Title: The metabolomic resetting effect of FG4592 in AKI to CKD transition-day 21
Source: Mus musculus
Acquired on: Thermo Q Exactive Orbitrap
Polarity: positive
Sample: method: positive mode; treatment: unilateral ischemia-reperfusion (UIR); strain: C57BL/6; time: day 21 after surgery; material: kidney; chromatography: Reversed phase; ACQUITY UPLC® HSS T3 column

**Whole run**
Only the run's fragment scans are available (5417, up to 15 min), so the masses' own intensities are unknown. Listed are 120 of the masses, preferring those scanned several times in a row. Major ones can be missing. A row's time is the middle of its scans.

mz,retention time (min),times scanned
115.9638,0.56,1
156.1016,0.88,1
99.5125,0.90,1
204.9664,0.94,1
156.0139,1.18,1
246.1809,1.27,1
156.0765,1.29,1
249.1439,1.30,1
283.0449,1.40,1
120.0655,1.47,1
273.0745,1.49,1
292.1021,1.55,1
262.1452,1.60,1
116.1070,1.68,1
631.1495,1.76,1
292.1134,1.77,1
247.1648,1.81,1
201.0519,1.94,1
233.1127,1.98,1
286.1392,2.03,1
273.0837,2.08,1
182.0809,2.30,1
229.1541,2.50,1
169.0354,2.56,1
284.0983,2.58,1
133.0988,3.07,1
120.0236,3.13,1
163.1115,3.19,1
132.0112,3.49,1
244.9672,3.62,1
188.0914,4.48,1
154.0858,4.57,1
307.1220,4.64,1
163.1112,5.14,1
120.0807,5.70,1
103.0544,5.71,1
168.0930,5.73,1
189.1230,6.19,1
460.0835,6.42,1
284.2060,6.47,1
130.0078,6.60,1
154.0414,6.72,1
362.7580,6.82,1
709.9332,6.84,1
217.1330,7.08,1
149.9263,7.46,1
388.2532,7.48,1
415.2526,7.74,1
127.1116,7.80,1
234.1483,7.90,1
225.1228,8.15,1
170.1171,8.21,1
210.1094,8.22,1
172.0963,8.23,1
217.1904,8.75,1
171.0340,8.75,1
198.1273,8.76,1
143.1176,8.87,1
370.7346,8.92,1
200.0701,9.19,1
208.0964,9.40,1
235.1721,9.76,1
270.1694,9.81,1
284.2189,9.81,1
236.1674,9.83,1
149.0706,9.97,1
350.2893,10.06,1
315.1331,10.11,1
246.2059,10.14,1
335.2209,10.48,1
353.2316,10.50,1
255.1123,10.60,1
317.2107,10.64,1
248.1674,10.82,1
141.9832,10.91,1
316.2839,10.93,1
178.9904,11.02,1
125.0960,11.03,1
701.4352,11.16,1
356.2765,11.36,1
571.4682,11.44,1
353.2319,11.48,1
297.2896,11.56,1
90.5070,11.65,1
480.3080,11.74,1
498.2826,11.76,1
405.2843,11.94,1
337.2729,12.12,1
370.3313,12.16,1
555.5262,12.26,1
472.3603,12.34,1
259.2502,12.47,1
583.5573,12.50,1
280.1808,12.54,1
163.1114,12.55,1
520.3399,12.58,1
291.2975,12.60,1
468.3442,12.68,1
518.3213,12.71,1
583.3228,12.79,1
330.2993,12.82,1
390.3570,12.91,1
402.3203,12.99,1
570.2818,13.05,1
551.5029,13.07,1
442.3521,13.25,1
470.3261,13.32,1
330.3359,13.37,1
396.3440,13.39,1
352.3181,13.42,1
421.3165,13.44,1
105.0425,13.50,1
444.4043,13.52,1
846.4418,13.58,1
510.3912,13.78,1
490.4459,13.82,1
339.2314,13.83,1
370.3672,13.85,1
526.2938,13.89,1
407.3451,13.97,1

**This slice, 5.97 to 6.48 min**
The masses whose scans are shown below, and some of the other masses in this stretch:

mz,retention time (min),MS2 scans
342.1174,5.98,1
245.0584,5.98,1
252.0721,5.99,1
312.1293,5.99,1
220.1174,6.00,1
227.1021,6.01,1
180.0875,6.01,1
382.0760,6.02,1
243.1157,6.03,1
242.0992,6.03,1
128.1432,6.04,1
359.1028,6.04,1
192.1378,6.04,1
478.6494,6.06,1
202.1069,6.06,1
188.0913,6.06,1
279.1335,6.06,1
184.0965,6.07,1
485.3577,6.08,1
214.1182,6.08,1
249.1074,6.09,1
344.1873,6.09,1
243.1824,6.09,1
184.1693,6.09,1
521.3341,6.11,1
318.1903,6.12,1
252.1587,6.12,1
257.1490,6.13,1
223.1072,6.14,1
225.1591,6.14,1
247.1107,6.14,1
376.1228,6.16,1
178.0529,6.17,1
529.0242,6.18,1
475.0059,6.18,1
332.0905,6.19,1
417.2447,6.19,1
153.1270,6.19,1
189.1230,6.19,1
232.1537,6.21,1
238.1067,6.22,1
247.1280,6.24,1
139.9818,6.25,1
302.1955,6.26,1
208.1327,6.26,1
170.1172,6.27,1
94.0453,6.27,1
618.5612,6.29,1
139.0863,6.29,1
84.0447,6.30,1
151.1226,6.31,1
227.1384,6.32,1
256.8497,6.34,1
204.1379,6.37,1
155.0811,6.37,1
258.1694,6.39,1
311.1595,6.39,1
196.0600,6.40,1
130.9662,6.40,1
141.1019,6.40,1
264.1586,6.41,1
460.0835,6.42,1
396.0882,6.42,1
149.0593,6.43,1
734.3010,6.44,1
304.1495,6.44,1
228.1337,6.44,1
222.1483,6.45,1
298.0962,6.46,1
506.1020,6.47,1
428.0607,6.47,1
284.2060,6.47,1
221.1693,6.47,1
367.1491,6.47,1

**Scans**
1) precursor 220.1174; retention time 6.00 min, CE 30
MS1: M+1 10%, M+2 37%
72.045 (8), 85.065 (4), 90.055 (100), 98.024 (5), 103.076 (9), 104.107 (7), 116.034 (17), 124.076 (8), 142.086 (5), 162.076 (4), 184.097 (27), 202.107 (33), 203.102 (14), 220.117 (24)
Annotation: Putatively pantothenic acid (C9H17NO5, [M+H]+): CC(C)(CO)C(O)C(=O)NCCC(=O)O.
Peak formulas, by exact mass: 72.045: C3H6NO+ | 85.065: C5H9O+ | 90.055: C3H8NO2+ | 98.024: C4H4NO2+ | 103.076: C5H11O2+ (*C(O)C(C)(C)CO) | 116.034: C4H6NO3+ (*C(=O)NCCC(=O)O) | 124.076: C7H10NO+ | 142.086: C7H12NO2+ (C2H6O3 lost) | 184.097: C9H14NO3+ (2 H2O lost) | 202.107: C9H16NO4+ (H2O lost) | 220.117: C9H18NO5+ precursor

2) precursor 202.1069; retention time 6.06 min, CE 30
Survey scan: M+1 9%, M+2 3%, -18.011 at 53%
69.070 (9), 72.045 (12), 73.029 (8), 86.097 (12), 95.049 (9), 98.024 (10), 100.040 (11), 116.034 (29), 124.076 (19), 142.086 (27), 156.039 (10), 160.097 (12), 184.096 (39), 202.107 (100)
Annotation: Appears at about the same time as scan 1, and the two masses fit one molecule, C9H17NO5, as [M+H]+ there and [M+H-H2O]+ here. Tentatively pantothenic acid, CC(C)(CO)C(O)C(=O)NCCC(=O)O (C9H17NO5, [M+H-H2O]+). (p = 0.68).
Peak formulas, by exact mass: 69.070: C5H9+ | 72.045: C3H6NO+ | 73.029: C3H5O2+ | 86.097: C5H12N+ | 95.049: C6H7O+ | 98.024: C4H4NO2+ | 100.040: C4H6NO2+ | 116.034: C4H6NO3+ (C5H10O lost) | 124.076: C7H10NO+ (C2H6O3 lost) | 142.086: C7H12NO2+ (C2H4O2 lost) | 160.097: C7H14NO3+ (C2H2O lost) | 184.096: C9H14NO3+ (H2O lost) | 202.107: C9H16NO4+ precursor
Possible structures for C9H17NO5 [M+H-H2O]+ (probability): pantothenic acid, CC(C)(CO)C(O)C(=O)NCCC(=O)O: 0.68 | not listed: 0.32

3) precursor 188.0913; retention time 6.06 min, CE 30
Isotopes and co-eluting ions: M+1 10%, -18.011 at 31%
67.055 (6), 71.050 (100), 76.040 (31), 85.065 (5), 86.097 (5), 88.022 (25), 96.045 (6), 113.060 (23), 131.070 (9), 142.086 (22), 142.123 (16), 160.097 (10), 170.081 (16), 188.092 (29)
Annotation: Ion formula C8H14NO4+; adduct and structure open. (p = 1.00). Likely class: Carboxylic acids and derivatives.
Peak formulas, by exact mass: 67.055: C5H7+ | 71.050: C4H7O+ | 76.040: C2H6NO2+ | 85.065: C5H9O+ | 86.097: C5H12N+ | 96.045: C5H6NO+ (C3H8O3 lost) | 113.060: C6H9O2+ (C2H5NO2 lost) | 131.070: C6H11O3+ (C2H3NO lost) | 142.086: C7H12NO2+ (CH2O2 lost) | 160.097: C7H14NO3+ (CO lost) | 170.081: C8H12NO3+ (H2O lost) | 188.092: C8H14NO4+ precursor
Possible structures for C8H13NO4 [M+H]+ (probability): CCCC(=O)CC(=O)NCC(=O)O (in silico): 0.08 | 2-[[2-(oxolan-2-yl)acetyl]amino]acetic acid, O=C(O)CNC(=O)CC1CCCO1: 0.07 | not listed: 0.85

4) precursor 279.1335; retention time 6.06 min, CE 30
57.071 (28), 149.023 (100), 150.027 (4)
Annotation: Ion formula C14H19N2O4+; adduct and structure open. (p = 0.99).
Peak formulas, by exact mass: 57.071: C4H9+ | 149.023: C8H5O3+

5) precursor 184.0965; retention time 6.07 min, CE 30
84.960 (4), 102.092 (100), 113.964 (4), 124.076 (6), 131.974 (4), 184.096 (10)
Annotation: Ion formula C9H14NO3+; adduct and structure open. (p = 0.99).
Peak formulas, by exact mass: 102.092: C5H12NO+ (C4H2O2 lost) | 124.076: C7H10NO+ (C2H4O2 lost) | 184.096: C9H14NO3+ precursor

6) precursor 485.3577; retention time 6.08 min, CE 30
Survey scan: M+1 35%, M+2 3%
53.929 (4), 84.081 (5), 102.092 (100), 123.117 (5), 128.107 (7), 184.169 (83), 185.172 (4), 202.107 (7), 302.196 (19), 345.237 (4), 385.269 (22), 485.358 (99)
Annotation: Likely formula C26H48N2O6 ([M+H]+, ion C26H49N2O6+). (p = 0.99). Likely class: Piperidines.
Peak formulas, by exact mass: 84.081: C5H10N+ | 102.092: C5H12NO+ | 123.117: C9H15+ | 128.107: C7H14NO+ | 184.169: C11H22NO+ | 202.107: C9H16NO4+ | 302.196: C15H28NO5+ | 385.269: C20H37N2O5+ | 485.358: C26H49N2O6+ precursor
Possible structures for C26H48N2O6 [M+H]+ (probability): CC1(C)CC(OC(=O)CCC(=O)OC2CC(C)(C)N(CCO)C(C)(C)C2)CC(C)(C)N1CCO: 0.49 | CCON1C(C)(C)CC(OC(=O)CCC(=O)OC2CC(C)(C)N(OCC)C(C)(C)C2)CC1(C)C: 0.05 | not listed: 0.46

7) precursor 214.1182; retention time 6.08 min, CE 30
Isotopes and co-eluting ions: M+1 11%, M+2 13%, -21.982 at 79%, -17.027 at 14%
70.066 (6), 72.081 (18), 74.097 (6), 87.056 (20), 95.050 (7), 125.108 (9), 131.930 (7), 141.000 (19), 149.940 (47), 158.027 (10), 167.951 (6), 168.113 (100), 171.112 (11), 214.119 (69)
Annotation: Best ion formula, uncertain: C9H16N3O3+. (p = 0.63).
Peak formulas, by exact mass: 70.066: C4H8N+ | 72.081: C4H10N+ | 74.097: C4H12N+ | 87.056: C3H7N2O+ | 95.050: C6H7O+ | 125.108: C7H13N2+ (C2H3NO3 lost) | 168.113: C8H14N3O+ (CH2O2 lost) | 214.119: C9H16N3O3+ precursor

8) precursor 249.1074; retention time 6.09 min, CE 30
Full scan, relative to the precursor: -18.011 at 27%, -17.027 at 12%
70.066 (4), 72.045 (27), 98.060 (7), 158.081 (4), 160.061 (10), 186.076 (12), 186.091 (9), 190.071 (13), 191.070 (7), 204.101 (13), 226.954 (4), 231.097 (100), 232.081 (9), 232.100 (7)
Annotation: Likely formula C9H16N2O6 ([M+H]+, ion C9H17N2O6+). (p = 0.84).
Peak formulas, by exact mass: 70.066: C4H8N+ | 72.045: C3H6NO+ | 98.060: C5H8NO+ | 158.081: C7H12NO3+ (C2H5NO3 lost) | 160.061: C6H10NO4+ (C3H7NO2 lost) | 186.076: C8H12NO4+ (CH5NO2 lost) | 190.071: C7H12NO5+ (C2H5NO lost) | 231.097: C9H15N2O5+ (H2O lost)

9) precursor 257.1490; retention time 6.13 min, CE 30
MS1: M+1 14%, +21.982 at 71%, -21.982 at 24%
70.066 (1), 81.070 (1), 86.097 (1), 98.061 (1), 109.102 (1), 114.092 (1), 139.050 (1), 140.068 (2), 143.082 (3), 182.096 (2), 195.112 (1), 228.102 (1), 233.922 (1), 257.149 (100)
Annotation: Ion formula C12H21N2O4+; adduct and structure open. This ion alone may not settle the call. (p = 0.91).
Peak formulas, by exact mass: 70.066: C4H8N+ | 81.070: C6H9+ | 86.097: C5H12N+ | 98.061: C5H8NO+ | 109.102: C8H13+ | 114.092: C6H12NO+ | 139.050: C6H7N2O2+ | 143.082: C6H11N2O2+ | 195.112: C10H15N2O2+ (C2H6O2 lost) | 257.149: C12H21N2O4+ precursor

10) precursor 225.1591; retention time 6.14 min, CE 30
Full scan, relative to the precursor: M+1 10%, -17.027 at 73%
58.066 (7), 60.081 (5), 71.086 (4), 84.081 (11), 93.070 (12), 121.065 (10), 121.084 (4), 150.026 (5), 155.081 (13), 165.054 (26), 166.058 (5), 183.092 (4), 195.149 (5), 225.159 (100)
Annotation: Best ion formula, uncertain: C12H21N2O2+. (p = 0.68).
Peak formulas, by exact mass: 58.066: C3H8N+ | 60.081: C3H10N+ | 71.086: C5H11+ | 84.081: C5H10N+ | 93.070: C7H9+ | 121.065: C8H9O+ | 155.081: C7H11N2O2+ (C5H10 lost) | 195.149: C11H19N2O+ (CH2O lost) | 225.159: C12H21N2O2+ precursor

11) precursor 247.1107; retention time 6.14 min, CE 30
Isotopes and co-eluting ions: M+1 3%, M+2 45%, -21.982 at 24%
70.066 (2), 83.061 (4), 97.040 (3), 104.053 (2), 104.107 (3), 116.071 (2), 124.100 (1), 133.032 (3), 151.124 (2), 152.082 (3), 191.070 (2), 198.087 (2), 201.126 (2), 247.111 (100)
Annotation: Likely formula C10H18N2O3S ([M+H]+, ion C10H19N2O3S+). The call may need more than this one scan. (p = 0.70).
Peak formulas, by exact mass: 70.066: C4H8N+ | 83.061: C4H7N2+ | 97.040: C4H5N2O+ | 104.053: C4H10NS+ | 104.107: C5H14NO+ | 116.071: C5H10NO2+ | 133.032: C5H9O2S+ | 151.124: C9H15N2+ (CH4O3S lost) | 247.111: C10H19N2O3S+ precursor
Possible structures for C10H18N2O3S [M+H]+ (probability): Methionylproline, CSCCC(N)C(=O)N1CCCC1C(=O)O: 0.51 | Prolyl-Methionine, CSCCC(NC(=O)C1CCCN1)C(=O)O: 0.03 | not listed: 0.46

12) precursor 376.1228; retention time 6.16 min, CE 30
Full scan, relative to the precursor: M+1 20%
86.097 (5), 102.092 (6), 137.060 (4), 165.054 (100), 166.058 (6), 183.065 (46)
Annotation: Likely formula C15H18O10 ([M+NH4]+, ion C15H22NO10+). (p = 0.99). Likely class: Organooxygen compounds.
Peak formulas, by exact mass: 137.060: C8H9O2+ | 165.054: C9H9O3+ | 183.065: C9H11O4+
Possible structures for C15H18O10 [M+NH4]+ (probability): O=C(O)CCc1cc(O)cc(OC2OC(C(=O)O)C(O)C(O)C2O)c1: 0.08 | O=C(CCc1cc(O)cc(O)c1)OC1OC(C(=O)O)C(O)C(O)C1O (in silico): 0.03 | not listed: 0.89

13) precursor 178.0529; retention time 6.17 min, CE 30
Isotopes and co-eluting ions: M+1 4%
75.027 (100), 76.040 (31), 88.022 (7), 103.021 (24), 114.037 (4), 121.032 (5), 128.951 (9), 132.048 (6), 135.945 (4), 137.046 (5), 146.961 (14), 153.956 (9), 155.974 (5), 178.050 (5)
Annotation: Likely formula C6H11NO3S ([M+H]+, ion C6H12NO3S+). (p = 0.99). Likely class: Carboxylic acids and derivatives.
Peak formulas, by exact mass: 75.027: C3H7S+ | 76.040: C2H6NO2+ | 88.022: C3H6NS+ (C3H6O3 lost) | 103.021: C4H7OS+ (C2H5NO2 lost) | 114.037: C5H8NS+ (CH2O2 + H2O lost) | 121.032: C4H9O2S+ (C2H3NO lost) | 132.048: C5H10NOS+ (CH2O2 lost)

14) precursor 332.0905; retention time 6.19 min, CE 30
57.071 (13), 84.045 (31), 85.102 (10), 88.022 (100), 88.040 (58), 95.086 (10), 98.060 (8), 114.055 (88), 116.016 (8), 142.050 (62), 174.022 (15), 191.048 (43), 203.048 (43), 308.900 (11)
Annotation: Likely formula C12H17N3O6S ([M+H]+, ion C12H18N3O6S+). (p = 0.79). Likely class: Carboxylic acids and derivatives.
Peak formulas, by exact mass: 57.071: C4H9+ | 84.045: C4H6NO+ | 85.102: C6H13+ | 88.022: C3H6NS+ | 88.040: C3H6NO2+ | 95.086: C7H11+ | 98.060: C5H8NO+ | 114.055: C5H8NO2+ | 116.016: C4H6NOS+ | 142.050: C6H8NO3+ | 174.022: C6H8NO3S+ | 191.048: C6H11N2O3S+ | 203.048: C7H11N2O3S+

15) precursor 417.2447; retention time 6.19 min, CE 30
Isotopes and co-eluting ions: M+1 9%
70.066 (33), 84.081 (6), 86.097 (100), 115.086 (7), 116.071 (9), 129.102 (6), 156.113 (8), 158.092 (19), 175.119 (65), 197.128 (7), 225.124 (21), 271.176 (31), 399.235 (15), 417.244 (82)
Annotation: Likely formula C17H32N6O6 ([M+H]+, ion C17H33N6O6+). (p = 0.97). Likely class: Polypeptides.
Peak formulas, by exact mass: 70.066: C4H8N+ | 84.081: C5H10N+ | 86.097: C5H12N+ | 115.086: C5H11N2O+ | 116.071: C5H10NO2+ | 129.102: C6H13N2O+ | 156.113: C7H14N3O+ | 158.092: C6H12N3O2+ | 175.119: C6H15N4O2+ | 197.128: C10H17N2O2+ | 225.124: C11H17N2O3+ | 271.176: C12H23N4O3+ | 399.235: C17H31N6O5+ (H2O lost) | 417.244: C17H33N6O6+ precursor

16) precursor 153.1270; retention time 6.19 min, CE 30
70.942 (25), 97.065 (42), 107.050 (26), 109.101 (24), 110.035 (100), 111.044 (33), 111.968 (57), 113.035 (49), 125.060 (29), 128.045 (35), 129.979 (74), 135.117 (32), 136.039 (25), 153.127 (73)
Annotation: Ion formula C10H17O+; adduct and structure open. The spectrum may be mixed.

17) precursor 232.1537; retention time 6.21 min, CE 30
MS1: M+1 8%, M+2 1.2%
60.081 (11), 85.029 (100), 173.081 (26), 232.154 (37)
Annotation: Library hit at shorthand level: CAR 4:0 | C11H21NO4 | [M+H]+. Compound class: acylcarnitine.
Peak formulas, by exact mass: 60.081: C3H10N+ | 85.029: C4H5O2+ | 173.081: C8H13O4+ (C3H9N lost) | 232.154: C11H22NO4+ precursor

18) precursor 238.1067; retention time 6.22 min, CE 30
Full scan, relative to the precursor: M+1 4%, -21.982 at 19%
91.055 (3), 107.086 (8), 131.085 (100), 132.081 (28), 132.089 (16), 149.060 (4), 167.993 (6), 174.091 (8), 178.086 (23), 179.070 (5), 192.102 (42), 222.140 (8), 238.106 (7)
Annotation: Best ion formula, uncertain: C12H16NO4+. (p = 0.90).
Peak formulas, by exact mass: 107.086: C8H11+ | 131.085: C10H11+ | 132.081: C9H10N+ | 174.091: C11H12NO+ (CH2O2 + H2O lost) | 178.086: C10H12NO2+ (C2H4O2 lost) | 192.102: C11H14NO2+ (CH2O2 lost) | 238.106: C12H16NO4+ precursor

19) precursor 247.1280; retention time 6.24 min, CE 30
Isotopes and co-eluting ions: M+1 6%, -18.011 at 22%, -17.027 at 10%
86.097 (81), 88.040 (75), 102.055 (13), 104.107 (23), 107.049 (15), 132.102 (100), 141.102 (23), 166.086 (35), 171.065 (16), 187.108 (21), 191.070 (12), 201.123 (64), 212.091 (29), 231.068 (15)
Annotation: Likely formula C10H18N2O5 ([M+H]+, ion C10H19N2O5+). (p = 0.98).
Peak formulas, by exact mass: 86.097: C5H12N+ | 88.040: C3H6NO2+ | 102.055: C4H8NO2+ | 104.107: C5H14NO+ | 107.049: C7H7O+ | 132.102: C6H14NO2+ | 141.102: C7H13N2O+ | 166.086: C9H12NO2+ | 171.065: C8H11O4+ (C2H8N2O lost) | 187.108: C8H15N2O3+ (C2H4O2 lost) | 201.123: C9H17N2O3+ (CH2O2 lost)
Possible structures for C10H18N2O5 [M+H]+ (probability): Asp-Ile, CCC(C)C(NC(=O)C(N)CC(=O)O)C(=O)O: 0.09 | aspartylleucine, CC(C)CC(NC(=O)C(N)CC(=O)O)C(=O)O: 0.04 | not listed: 0.87

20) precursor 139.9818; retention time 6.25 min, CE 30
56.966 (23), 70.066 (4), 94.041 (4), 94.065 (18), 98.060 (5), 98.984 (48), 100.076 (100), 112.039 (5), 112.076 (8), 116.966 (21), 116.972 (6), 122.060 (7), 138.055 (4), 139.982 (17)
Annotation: Unknown. The spectrum may be mixed.

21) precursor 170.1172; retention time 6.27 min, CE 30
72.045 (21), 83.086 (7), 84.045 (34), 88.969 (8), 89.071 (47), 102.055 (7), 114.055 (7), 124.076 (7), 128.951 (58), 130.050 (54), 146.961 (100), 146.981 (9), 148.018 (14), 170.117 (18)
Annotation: Best ion formula, uncertain: C9H16NO2+. The call may need more than this one scan. Much of the strong signal is not assigned to this ion. The spectrum may be mixed.

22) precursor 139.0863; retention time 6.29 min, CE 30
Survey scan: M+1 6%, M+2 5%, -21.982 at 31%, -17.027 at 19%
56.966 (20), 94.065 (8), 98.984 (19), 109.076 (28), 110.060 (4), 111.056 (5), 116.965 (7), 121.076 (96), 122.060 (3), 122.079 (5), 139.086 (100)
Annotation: Likely formula C7H10N2O ([M+H]+, ion C7H11N2O+). (p = 0.85).
Peak formulas, by exact mass: 94.065: C6H8N+ (CH3NO lost) | 109.076: C6H9N2+ (CH2O lost) | 110.060: C6H8NO+ (CH3N lost) | 111.056: C5H7N2O+ (C2H4 lost) | 121.076: C7H9N2+ (H2O lost) | 139.086: C7H11N2O+ precursor
Possible structures for C7H10N2O [M+H]+ (probability): 2-(3-methylpyrazin-2-yl)ethanol, Cc1nccnc1CCO: 0.29 | 2-(6-methylpyrazin-2-yl)ethanol, Cc1cncc(CCO)n1: 0.21 | 2-(5-methylpyrazin-2-yl)ethanol, Cc1cnc(CCO)cn1: 0.05 | 3-(2-methyl-1H-imidazol-5-yl)prop-2-en-1-ol, Cc1ncc(C=CCO)[nH]1: 0.03 | not listed: 0.42

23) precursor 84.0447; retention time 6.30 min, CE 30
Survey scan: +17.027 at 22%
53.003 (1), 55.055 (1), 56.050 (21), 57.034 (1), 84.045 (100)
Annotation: Likely formula C4H5NO ([M+H]+, ion C4H6NO+). (p = 0.80).
Peak formulas, by exact mass: 56.050: C3H6N+ (CO lost) | 84.045: C4H6NO+ precursor

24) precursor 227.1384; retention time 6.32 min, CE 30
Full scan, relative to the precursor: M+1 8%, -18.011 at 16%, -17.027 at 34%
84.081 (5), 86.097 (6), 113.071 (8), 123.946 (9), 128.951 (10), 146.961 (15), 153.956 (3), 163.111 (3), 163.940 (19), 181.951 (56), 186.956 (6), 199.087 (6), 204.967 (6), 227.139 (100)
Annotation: Best ion formula, uncertain: C11H19N2O3+. This ion alone may not settle the call.

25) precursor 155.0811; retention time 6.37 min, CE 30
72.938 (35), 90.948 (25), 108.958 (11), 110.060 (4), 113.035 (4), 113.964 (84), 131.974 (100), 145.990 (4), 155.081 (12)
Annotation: Likely inorganic or metal-containing ion. (p = 0.80) The spectrum may be mixed.

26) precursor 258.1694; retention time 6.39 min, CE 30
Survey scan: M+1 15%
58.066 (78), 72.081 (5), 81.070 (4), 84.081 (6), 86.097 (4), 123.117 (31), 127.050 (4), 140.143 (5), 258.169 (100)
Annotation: Likely formula C13H23NO4 ([M+H]+, ion C13H24NO4+). (p = 0.98).
Peak formulas, by exact mass: 58.066: C3H8N+ | 72.081: C4H10N+ | 81.070: C6H9+ | 84.081: C5H10N+ | 86.097: C5H12N+ | 123.117: C9H15+ | 140.143: C9H18N+ | 258.169: C13H24NO4+ precursor
Possible structures for C13H23NO4 [M+H]+ (probability): 4-oxo-4-(2,2,6,6-tetramethylpiperidin-4-yl)oxybutanoic acid, CC1(C)CC(OC(=O)CCC(=O)O)CC(C)(C)N1: 0.39 | COC(=O)CC(=O)OC1CC(C)(C)NC(C)(C)C1: 0.07 | not listed: 0.54

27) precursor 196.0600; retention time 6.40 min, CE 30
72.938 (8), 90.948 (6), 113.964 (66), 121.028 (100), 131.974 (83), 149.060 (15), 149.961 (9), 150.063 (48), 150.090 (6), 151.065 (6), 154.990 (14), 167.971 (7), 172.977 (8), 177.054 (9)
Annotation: Ion formula C9H10NO4+; adduct and structure open. Much of the strong signal is not assigned to this ion. The spectrum may be mixed.

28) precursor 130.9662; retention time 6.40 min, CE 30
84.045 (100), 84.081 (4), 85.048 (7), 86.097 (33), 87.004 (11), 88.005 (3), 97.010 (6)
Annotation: Not annotated. The spectrum may be mixed.

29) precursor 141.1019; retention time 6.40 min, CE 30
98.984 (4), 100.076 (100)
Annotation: Ion formula C7H13N2O+; adduct and structure open. (p = 1.00).
Peak formulas, by exact mass: 100.076: C5H10NO+ (C2H3N lost)

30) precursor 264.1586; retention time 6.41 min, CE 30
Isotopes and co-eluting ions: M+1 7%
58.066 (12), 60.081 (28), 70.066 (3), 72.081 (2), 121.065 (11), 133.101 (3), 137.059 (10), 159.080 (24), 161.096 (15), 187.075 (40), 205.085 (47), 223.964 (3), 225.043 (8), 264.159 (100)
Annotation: Ion formula C15H22NO3+; adduct and structure open. (p = 1.00).
Peak formulas, by exact mass: 58.066: C3H8N+ | 60.081: C3H10N+ | 70.066: C4H8N+ | 72.081: C4H10N+ | 121.065: C8H9O+ | 133.101: C10H13+ | 159.080: C11H11O+ | 161.096: C11H13O+ | 187.075: C12H11O2+ | 205.085: C12H13O3+ (C3H9N lost) | 264.159: C15H22NO3+ precursor

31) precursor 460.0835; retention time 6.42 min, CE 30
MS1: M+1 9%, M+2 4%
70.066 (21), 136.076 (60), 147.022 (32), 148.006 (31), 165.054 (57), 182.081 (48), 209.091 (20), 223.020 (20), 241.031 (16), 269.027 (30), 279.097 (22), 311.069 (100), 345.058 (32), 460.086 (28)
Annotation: Candidate ion formulas, none certain: C17H22N3O8S2+ 0.76. Top candidate: [M+H]+ of C17H21N3O8S2. Under C17H22N3O8S2+: assigned ions: 345.058 C13H17N2O5S2+, 311.069 C13H15N2O5S+, 279.097 C13H15N2O5+, 241.031 C6H13N2O4S2+, 182.081 C9H12NO3+, 165.054 C9H9O3+, 148.006 C4H6NO3S+, 147.022 C4H7N2O2S+, 136.076 C8H10NO+, 70.066 C4H8N+.

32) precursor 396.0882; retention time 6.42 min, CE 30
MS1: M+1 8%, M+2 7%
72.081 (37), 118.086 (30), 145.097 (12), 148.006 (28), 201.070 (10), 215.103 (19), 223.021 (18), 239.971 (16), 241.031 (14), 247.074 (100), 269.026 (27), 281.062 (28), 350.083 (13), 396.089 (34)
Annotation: Fragments with one fitting formula: 145.097 C6H13N2O2+, 118.086 C5H12NO2+, 72.081 C4H10N+.

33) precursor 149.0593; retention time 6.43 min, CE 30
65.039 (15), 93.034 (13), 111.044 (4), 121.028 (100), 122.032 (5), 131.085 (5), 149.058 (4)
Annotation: Ion formula C9H9O2+; adduct and structure open. (p = 1.00).
Peak formulas, by exact mass: 65.039: C5H5+ (C4H4O2 lost) | 93.034: C6H5O+ (C3H4O lost) | 121.028: C7H5O2+ (C2H4 lost)

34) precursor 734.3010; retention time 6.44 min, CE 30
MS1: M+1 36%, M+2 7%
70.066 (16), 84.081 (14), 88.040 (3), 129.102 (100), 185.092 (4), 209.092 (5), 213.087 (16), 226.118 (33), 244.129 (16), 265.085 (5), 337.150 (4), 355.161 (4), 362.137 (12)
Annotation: Ion formula C29H48N7O13S+; adduct and structure open. (p = 0.95). Likely class: Polypeptides.
Peak formulas, by exact mass: 70.066: C4H8N+ | 84.081: C5H10N+ | 129.102: C6H13N2O+ | 185.092: C8H13N2O3+ | 209.092: C10H13N2O3+ | 213.087: C9H13N2O4+ | 226.118: C10H16N3O3+ | 244.129: C10H18N3O4+ | 362.137: C18H16N7O2+

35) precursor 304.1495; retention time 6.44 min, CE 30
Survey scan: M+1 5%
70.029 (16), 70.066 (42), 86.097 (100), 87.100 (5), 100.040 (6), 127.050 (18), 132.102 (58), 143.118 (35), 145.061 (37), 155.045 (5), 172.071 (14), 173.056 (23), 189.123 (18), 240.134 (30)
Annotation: Likely formula C12H21N3O6 ([M+H]+, ion C12H22N3O6+). (p = 0.96). Likely class: Polypeptides.
Peak formulas, by exact mass: 70.029: C3H4NO+ | 70.066: C4H8N+ | 86.097: C5H12N+ | 100.040: C4H6NO2+ | 127.050: C5H7N2O2+ | 132.102: C6H14NO2+ | 143.118: C7H15N2O+ | 145.061: C5H9N2O3+ | 155.045: C6H7N2O3+ | 172.071: C6H10N3O3+ | 173.056: C6H9N2O4+ | 189.123: C8H17N2O3+ | 240.134: C11H18N3O3+ (CH2O2 + H2O lost)
Possible structures for C12H21N3O6 [M+H]+ (probability): Asp-Gly-Leu, CC(C)CC(NC(=O)CNC(=O)C(N)CC(=O)O)C(=O)O: 0.16 | Asp-Gly-Ile, CCC(C)C(NC(=O)CNC(=O)C(N)CC(=O)O)C(=O)O: 0.09 | not listed: 0.75

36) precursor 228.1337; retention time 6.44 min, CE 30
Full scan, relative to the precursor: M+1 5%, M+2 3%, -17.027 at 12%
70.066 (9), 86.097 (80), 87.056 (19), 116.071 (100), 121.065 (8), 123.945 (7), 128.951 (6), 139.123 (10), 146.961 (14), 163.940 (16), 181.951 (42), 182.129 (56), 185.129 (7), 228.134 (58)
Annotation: Best ion formula, uncertain: C10H18N3O3+. (p = 0.53).
Peak formulas, by exact mass: 70.066: C4H8N+ | 86.097: C5H12N+ | 87.056: C3H7N2O+ | 116.071: C5H10NO2+ | 121.065: C8H9O+ | 139.123: C8H15N2+ (C2H3NO3 lost) | 182.129: C9H16N3O+ (CH2O2 lost) | 185.129: C9H17N2O2+ (HNCO lost) | 228.134: C10H18N3O3+ precursor

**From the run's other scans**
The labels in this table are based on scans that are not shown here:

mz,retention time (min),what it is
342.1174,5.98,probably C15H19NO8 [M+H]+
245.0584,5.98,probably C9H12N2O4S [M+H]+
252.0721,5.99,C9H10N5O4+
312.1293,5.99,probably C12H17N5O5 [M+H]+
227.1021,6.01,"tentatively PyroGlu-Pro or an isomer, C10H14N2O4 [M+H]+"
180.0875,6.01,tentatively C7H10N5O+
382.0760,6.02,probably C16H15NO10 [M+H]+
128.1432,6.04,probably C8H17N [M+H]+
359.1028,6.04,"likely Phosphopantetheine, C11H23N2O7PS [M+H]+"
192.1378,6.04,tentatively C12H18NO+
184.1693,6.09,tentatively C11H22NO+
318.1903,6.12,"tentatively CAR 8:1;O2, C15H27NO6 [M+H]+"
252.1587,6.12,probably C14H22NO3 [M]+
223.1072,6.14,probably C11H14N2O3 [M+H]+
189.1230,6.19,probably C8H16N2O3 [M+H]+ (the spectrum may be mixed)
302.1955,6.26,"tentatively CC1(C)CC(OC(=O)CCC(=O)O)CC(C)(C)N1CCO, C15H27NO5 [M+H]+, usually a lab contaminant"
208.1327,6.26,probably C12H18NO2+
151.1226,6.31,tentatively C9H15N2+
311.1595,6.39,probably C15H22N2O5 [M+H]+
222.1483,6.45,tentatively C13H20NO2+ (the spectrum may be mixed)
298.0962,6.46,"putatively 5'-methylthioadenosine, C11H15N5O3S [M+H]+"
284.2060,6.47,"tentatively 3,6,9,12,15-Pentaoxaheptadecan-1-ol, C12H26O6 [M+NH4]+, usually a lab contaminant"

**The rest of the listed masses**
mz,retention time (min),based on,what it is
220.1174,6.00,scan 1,"putatively pantothenic acid, C9H17NO5 [M+H]+"
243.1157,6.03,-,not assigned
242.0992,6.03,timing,probably [M+Na]+ of the molecule that gives 220.1174 (putatively pantothenic acid)
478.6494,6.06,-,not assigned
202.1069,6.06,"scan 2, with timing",probably [M+H-H2O]+ of the molecule that gives 220.1174 (putatively pantothenic acid)
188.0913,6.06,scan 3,C8H14NO4+
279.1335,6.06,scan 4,C14H19N2O4+
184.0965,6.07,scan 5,C9H14NO3+
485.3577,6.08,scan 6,probably C26H48N2O6 [M+H]+
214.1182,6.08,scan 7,tentatively C9H16N3O3+
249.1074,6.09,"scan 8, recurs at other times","probably C9H16N2O6 [M+H]+ (perhaps background, or a peak's tail)"
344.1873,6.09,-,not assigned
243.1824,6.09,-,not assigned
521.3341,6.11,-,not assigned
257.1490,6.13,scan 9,probably C12H21N2O4+
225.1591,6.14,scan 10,tentatively C12H21N2O2+
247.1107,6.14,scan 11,probably C10H18N2O3S [M+H]+
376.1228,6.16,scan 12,probably C15H18O10 [M+NH4]+
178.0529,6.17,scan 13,probably C6H11NO3S [M+H]+
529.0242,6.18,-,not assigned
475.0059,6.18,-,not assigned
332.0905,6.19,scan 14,probably C12H17N3O6S [M+H]+
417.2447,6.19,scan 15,probably C17H32N6O6 [M+H]+
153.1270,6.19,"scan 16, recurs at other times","probably C10H17O+ (the spectrum may be mixed) (perhaps background, or a peak's tail)"
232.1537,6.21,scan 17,"putatively CAR 4:0, C11H21NO4 [M+H]+"
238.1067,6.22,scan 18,tentatively C12H16NO4+
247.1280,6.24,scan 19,probably C10H18N2O5 [M+H]+
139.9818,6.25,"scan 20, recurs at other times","not assigned (perhaps background, or a peak's tail)"
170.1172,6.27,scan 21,tentatively C9H16NO2+ (the spectrum may be mixed)
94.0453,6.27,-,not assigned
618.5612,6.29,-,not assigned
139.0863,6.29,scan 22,probably C7H10N2O [M+H]+
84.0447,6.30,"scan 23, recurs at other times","probably C4H5NO [M+H]+ (perhaps background, or a peak's tail)"
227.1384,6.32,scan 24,tentatively C11H19N2O3+
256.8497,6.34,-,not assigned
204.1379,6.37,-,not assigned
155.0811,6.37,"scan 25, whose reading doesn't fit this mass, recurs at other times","not assigned (perhaps background, or a peak's tail)"
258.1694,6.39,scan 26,probably C13H23NO4 [M+H]+
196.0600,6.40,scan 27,probably C9H10NO4+ (the spectrum may be mixed)
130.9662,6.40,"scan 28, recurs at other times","not assigned (perhaps background, or a peak's tail)"
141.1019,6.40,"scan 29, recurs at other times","C7H13N2O+ (perhaps background, or a peak's tail)"
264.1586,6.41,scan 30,C15H22NO3+
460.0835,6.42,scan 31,not assigned
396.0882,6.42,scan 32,not assigned
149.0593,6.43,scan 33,C9H9O2+
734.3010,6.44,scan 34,C29H48N7O13S+
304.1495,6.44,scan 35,probably C12H21N3O6 [M+H]+
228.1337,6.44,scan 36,tentatively C10H18N3O3+
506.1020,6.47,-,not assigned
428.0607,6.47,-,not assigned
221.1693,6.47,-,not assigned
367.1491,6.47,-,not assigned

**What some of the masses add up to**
- At 6.00 min, 3 masses probably come from one molecule, putatively pantothenic acid (C9H17NO5): 220.1174 [M+H]+, 242.0992 [M+Na]+ and 202.1069 [M+H-H2O]+.